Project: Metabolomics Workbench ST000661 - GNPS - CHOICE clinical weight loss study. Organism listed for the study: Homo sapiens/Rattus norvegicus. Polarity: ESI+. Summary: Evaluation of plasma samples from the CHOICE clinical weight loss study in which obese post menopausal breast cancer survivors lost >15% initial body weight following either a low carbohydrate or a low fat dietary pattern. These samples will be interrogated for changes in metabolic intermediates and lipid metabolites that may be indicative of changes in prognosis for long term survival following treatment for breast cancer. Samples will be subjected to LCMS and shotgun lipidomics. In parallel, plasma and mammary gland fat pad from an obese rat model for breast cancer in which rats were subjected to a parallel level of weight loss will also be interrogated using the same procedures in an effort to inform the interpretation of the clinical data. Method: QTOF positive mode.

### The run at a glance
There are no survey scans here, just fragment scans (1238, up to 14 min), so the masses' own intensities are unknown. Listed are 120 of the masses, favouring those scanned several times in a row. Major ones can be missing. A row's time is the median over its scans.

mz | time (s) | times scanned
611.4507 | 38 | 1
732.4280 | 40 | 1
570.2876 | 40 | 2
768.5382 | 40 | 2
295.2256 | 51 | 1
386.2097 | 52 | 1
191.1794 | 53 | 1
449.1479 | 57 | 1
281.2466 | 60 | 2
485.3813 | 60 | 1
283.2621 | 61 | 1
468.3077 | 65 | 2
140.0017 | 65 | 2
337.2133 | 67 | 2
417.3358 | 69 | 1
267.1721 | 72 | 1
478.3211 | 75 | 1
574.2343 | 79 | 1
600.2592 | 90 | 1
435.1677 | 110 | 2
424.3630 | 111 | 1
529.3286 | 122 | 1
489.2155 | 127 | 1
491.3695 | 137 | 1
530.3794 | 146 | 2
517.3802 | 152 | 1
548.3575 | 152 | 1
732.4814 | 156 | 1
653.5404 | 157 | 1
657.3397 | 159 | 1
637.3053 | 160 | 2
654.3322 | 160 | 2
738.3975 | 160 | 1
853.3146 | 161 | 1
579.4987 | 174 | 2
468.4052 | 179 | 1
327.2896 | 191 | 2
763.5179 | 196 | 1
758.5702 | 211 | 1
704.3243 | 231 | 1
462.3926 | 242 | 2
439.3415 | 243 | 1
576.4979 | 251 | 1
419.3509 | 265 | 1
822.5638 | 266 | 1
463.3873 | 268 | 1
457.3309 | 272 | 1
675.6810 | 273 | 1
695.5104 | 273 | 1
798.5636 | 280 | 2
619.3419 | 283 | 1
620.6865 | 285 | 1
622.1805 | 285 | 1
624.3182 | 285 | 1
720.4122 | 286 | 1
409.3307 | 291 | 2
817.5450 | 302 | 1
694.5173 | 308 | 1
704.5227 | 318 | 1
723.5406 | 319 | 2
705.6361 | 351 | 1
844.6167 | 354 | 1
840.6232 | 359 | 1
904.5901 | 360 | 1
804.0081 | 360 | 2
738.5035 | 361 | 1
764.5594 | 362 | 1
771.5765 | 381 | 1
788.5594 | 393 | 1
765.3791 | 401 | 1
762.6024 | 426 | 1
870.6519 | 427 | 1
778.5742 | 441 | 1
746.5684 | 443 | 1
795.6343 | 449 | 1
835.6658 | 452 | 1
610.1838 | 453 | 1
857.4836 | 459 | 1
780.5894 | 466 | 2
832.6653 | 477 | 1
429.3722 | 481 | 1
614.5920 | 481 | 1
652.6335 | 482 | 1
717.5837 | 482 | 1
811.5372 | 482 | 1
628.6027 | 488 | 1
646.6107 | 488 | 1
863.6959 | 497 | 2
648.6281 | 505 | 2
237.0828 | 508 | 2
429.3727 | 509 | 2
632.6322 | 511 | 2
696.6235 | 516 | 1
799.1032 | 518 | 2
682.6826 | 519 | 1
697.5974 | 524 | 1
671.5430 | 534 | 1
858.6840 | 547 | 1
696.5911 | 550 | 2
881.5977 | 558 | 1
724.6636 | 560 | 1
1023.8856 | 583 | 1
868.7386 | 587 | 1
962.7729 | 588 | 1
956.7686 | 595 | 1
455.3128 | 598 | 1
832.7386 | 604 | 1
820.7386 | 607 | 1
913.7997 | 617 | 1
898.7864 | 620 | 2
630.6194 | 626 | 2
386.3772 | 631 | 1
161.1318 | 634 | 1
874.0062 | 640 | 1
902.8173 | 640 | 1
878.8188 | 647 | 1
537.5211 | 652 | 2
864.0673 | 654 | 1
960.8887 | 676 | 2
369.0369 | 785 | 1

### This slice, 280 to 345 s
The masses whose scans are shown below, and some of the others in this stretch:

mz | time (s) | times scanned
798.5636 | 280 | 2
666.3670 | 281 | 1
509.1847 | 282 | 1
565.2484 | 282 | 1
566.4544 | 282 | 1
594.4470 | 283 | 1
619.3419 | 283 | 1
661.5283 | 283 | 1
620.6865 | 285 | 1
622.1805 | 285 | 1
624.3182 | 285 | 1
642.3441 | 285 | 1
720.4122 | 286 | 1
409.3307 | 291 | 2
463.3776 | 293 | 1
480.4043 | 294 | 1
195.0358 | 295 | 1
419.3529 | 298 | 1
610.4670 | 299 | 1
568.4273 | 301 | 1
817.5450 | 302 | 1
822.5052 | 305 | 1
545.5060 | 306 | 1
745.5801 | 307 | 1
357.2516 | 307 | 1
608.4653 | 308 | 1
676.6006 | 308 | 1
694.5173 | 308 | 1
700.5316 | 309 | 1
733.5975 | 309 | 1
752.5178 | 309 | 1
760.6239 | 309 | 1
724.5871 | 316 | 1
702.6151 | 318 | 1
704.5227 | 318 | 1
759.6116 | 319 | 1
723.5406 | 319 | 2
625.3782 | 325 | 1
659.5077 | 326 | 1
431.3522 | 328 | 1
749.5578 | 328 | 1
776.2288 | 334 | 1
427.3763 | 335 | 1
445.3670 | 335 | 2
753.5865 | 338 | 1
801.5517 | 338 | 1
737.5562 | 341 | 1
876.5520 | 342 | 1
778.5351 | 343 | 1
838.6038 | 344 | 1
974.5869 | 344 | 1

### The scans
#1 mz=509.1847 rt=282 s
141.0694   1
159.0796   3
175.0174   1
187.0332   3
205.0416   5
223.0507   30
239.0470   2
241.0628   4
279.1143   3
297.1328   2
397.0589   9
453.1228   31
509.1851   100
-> Likely metal adduct ion.

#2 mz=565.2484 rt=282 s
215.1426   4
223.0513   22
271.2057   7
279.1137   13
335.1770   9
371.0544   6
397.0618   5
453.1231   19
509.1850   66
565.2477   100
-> Tentative composition C29H43O7P2+.
Peak assignments:
215.1426 C15H19O+
223.0513 C11H12O3P+
271.2057 C19H27O+
335.1770 C19H28O3P+
397.0618 C17H19O7P2+
453.1231 C21H27O7P2+
509.1850 C25H35O7P2+
565.2477 C29H43O7P2+ (precursor)

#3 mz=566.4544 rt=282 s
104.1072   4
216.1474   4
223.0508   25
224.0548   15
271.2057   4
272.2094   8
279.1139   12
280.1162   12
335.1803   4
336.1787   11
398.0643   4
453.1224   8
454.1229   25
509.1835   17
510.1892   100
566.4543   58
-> Tentative composition C30H65NO6P+.

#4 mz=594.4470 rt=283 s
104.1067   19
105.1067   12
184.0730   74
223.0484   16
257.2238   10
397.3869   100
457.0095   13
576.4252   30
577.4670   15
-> lysophosphatidylcholine; LPC 23:0; C31H64NO7P; [M+H]+.
Peak assignments:
104.1067 C5H14NO+
184.0730 C5H15NO4P+

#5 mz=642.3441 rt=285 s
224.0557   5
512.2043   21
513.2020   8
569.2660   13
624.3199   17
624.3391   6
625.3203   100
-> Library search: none. Formula candidates: C36H48F3N3O2P+ 0.09.

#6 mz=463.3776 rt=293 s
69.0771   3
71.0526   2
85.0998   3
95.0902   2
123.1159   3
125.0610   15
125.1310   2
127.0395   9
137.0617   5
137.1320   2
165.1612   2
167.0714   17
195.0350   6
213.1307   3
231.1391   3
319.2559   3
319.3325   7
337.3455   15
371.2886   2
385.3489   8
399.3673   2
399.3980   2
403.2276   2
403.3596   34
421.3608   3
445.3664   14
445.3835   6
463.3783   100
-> Tentative composition C29H51O4+.

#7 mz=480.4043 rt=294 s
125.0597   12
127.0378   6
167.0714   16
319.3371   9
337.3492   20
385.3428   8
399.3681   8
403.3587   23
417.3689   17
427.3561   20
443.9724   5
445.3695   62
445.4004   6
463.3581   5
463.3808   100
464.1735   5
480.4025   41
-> Tentative composition C29H54NO4+. Another ion of the same compound would help confirm this.
Peak assignments:
125.0597 C7H9O2+
167.0714 C9H11O3+
319.3371 C23H43+
403.3587 C27H47O2+
427.3561 C29H47O2+
445.3695 C29H49O3+
463.3808 C29H51O4+
480.4025 C29H54NO4+ (precursor)

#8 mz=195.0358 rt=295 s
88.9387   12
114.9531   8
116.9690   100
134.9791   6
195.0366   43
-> Likely inorganic or metal-containing ion.

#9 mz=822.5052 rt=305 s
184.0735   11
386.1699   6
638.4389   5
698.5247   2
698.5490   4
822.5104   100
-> PC 40:12, C48H72NO8P, [M+H]+; phosphatidylcholine by its class-specific fragments.
Peak assignments:
184.0735 C5H15NO4P+
698.5490 C47H72NO3+
822.5104 C48H73NO8P+ (precursor)

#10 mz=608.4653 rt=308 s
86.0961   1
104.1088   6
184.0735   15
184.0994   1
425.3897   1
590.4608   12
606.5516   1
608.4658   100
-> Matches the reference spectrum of LPC 24:0: C32H66NO7P, ion [M+H]+. Belongs to lysophosphatidylcholine.
Peak assignments:
184.0735 C5H15NO4P+
608.4658 C32H67NO7P+ (precursor)

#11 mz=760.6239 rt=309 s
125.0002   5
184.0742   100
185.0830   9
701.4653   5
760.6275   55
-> Level 3: PC O-35:1 | C43H86NO7P | [M+H]+. Only the total of carbons and double bonds is known.
Peak assignments:
125.0002 C2H6O4P+
184.0742 C5H15NO4P+
760.6275 C43H87NO7P+ (precursor)

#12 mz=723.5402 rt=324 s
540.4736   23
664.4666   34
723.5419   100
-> Tentatively the lipid SM 34:2;O2 (C39H77N2O6P, [M+Na]+).
Peak assignments:
540.4736 C34H63NNaO2+
664.4666 C36H68NNaO6P+
723.5419 C39H77N2NaO6P+ (precursor)

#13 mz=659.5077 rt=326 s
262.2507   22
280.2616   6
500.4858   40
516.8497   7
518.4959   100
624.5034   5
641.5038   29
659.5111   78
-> Tentatively the lipid PE-Cer 34:2;O2 (C36H71N2O6P, [M+H]+).
Peak assignments:
518.4959 C34H64NO2+
641.5038 C36H70N2O5P+
659.5111 C36H72N2O6P+ (precursor)

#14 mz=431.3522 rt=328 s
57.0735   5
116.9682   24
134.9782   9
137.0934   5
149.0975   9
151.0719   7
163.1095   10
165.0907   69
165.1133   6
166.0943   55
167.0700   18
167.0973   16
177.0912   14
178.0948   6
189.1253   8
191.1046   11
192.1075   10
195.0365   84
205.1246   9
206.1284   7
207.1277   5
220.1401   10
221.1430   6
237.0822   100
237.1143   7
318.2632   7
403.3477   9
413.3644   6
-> Composition C28H47O3+; not identified further. This scan alone may not settle the call.

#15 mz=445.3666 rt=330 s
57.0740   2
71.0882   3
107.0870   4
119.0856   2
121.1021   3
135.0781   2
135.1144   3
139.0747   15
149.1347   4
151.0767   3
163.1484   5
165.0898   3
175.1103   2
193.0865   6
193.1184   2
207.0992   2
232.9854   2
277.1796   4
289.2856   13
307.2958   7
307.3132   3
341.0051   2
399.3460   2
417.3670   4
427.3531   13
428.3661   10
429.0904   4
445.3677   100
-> Composition C29H49O3+; not identified further. This scan alone may not settle the call.

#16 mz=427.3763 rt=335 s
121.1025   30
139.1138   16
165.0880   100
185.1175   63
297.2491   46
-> Tentative composition C24H52NaO4+.

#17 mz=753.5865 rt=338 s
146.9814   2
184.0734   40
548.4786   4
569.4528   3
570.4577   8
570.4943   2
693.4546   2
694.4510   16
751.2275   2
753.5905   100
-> C43H82N2O6P+; most likely C43H81N2O6P as [M+H]+. No structure assigned.
Peak assignments:
184.0734 C5H15NO4P+
548.4786 C31H67NO4P+
753.5905 C43H82N2O6P+ (precursor)

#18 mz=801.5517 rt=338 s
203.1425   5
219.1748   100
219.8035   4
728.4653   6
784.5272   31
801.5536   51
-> [M+NH4]+ of C48H69N3O6; best candidate, uncertain: Irganox 3114, CC(C)(C)c1cc(Cn2c(=O)n(Cc3cc(C(C)(C)C)c(O)c(C(C)(C)C)c3)c(=O)n(Cc3cc(C(C)(C)C)c(O)c(C(C)(C)C)c3)c2=O)cc(C(C)(C)C)c1O.
Possible structures for C48H69N3O6 [M+NH4]+ (probability):
0.66 Irganox 3114, CC(C)(C)c1cc(Cn2c(=O)n(Cc3cc(C(C)(C)C)c(O)c(C(C)(C)C)c3)c(=O)n(Cc3cc(C(C)(C)C)c(O)c(C(C)(C)C)c3)c2=O)cc(C(C)(C)C)c1O
0.34 other
Peak assignments:
203.1425 C14H19O+
219.1748 C15H23O+
728.4653 C44H62N3O6+
784.5272 C48H70N3O6+
801.5536 C48H73N4O6+ (precursor)

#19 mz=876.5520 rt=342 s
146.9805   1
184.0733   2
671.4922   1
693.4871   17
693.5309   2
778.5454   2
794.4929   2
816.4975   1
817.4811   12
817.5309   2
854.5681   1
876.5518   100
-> C50H80NNaO8P+; most likely C50H80NO8P as [M+Na]+. No structure assigned. Class: Glycerophospholipids.
Peak assignments:
816.4975 C47H72NNaO7P+
817.4811 C47H71NaO8P+
876.5518 C50H80NNaO8P+ (precursor)

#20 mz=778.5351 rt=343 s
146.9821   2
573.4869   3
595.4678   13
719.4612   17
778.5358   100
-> Tentative composition C42H78NNaO8P+.
Peak assignments:
146.9821 C2H5NaO4P+
719.4612 C39H69NaO8P+
778.5358 C42H78NNaO8P+ (precursor)

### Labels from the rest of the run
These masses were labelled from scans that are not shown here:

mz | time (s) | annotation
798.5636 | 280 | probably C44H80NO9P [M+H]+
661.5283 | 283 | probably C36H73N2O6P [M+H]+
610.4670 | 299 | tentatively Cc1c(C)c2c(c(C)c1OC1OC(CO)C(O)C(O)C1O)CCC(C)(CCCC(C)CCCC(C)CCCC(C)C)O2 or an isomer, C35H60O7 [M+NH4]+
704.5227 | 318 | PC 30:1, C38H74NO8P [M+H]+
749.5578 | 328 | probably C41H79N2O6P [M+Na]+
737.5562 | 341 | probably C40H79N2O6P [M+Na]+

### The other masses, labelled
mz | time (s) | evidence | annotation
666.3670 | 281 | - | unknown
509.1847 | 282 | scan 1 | probably a metal adduct ion
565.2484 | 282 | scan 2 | tentatively C29H43O7P2+
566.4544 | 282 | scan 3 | tentatively C30H65NO6P+
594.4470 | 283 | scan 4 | LPC 23:0, C31H64NO7P [M+H]+
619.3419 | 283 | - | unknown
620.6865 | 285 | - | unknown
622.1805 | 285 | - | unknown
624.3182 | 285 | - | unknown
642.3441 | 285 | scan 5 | unknown
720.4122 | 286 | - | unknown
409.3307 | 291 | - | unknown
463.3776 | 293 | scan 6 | tentatively C29H51O4+
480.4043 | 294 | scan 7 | tentatively C29H54NO4+
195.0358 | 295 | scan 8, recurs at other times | probably an inorganic or metal-containing ion (perhaps background, or a peak's tail)
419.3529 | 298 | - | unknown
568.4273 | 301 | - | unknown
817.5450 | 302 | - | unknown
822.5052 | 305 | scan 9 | PC 40:12, C48H72NO8P [M+H]+
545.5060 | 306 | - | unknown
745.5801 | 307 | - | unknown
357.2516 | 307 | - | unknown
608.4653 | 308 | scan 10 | putatively LPC 24:0, C32H66NO7P [M+H]+
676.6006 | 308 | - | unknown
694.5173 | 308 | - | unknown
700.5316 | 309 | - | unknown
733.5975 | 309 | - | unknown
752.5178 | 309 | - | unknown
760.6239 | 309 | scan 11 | PC O-35:1, C43H86NO7P [M+H]+
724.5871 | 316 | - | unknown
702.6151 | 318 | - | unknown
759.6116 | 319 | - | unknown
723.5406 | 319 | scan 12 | tentatively SM 34:2;O2, C39H77N2O6P [M+Na]+
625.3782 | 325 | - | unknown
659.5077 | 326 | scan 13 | tentatively PE-Cer 34:2;O2, C36H71N2O6P [M+H]+
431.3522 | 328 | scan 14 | probably C28H47O3+
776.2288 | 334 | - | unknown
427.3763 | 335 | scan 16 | tentatively C24H52NaO4+
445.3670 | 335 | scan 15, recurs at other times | probably C29H49O3+ (perhaps background, or a peak's tail)
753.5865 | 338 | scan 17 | probably C43H81N2O6P [M+H]+
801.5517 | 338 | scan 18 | tentatively Irganox 3114, C48H69N3O6 [M+NH4]+, usually a lab contaminant
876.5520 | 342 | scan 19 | probably C50H80NO8P [M+Na]+
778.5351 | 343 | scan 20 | tentatively C42H78NNaO8P+
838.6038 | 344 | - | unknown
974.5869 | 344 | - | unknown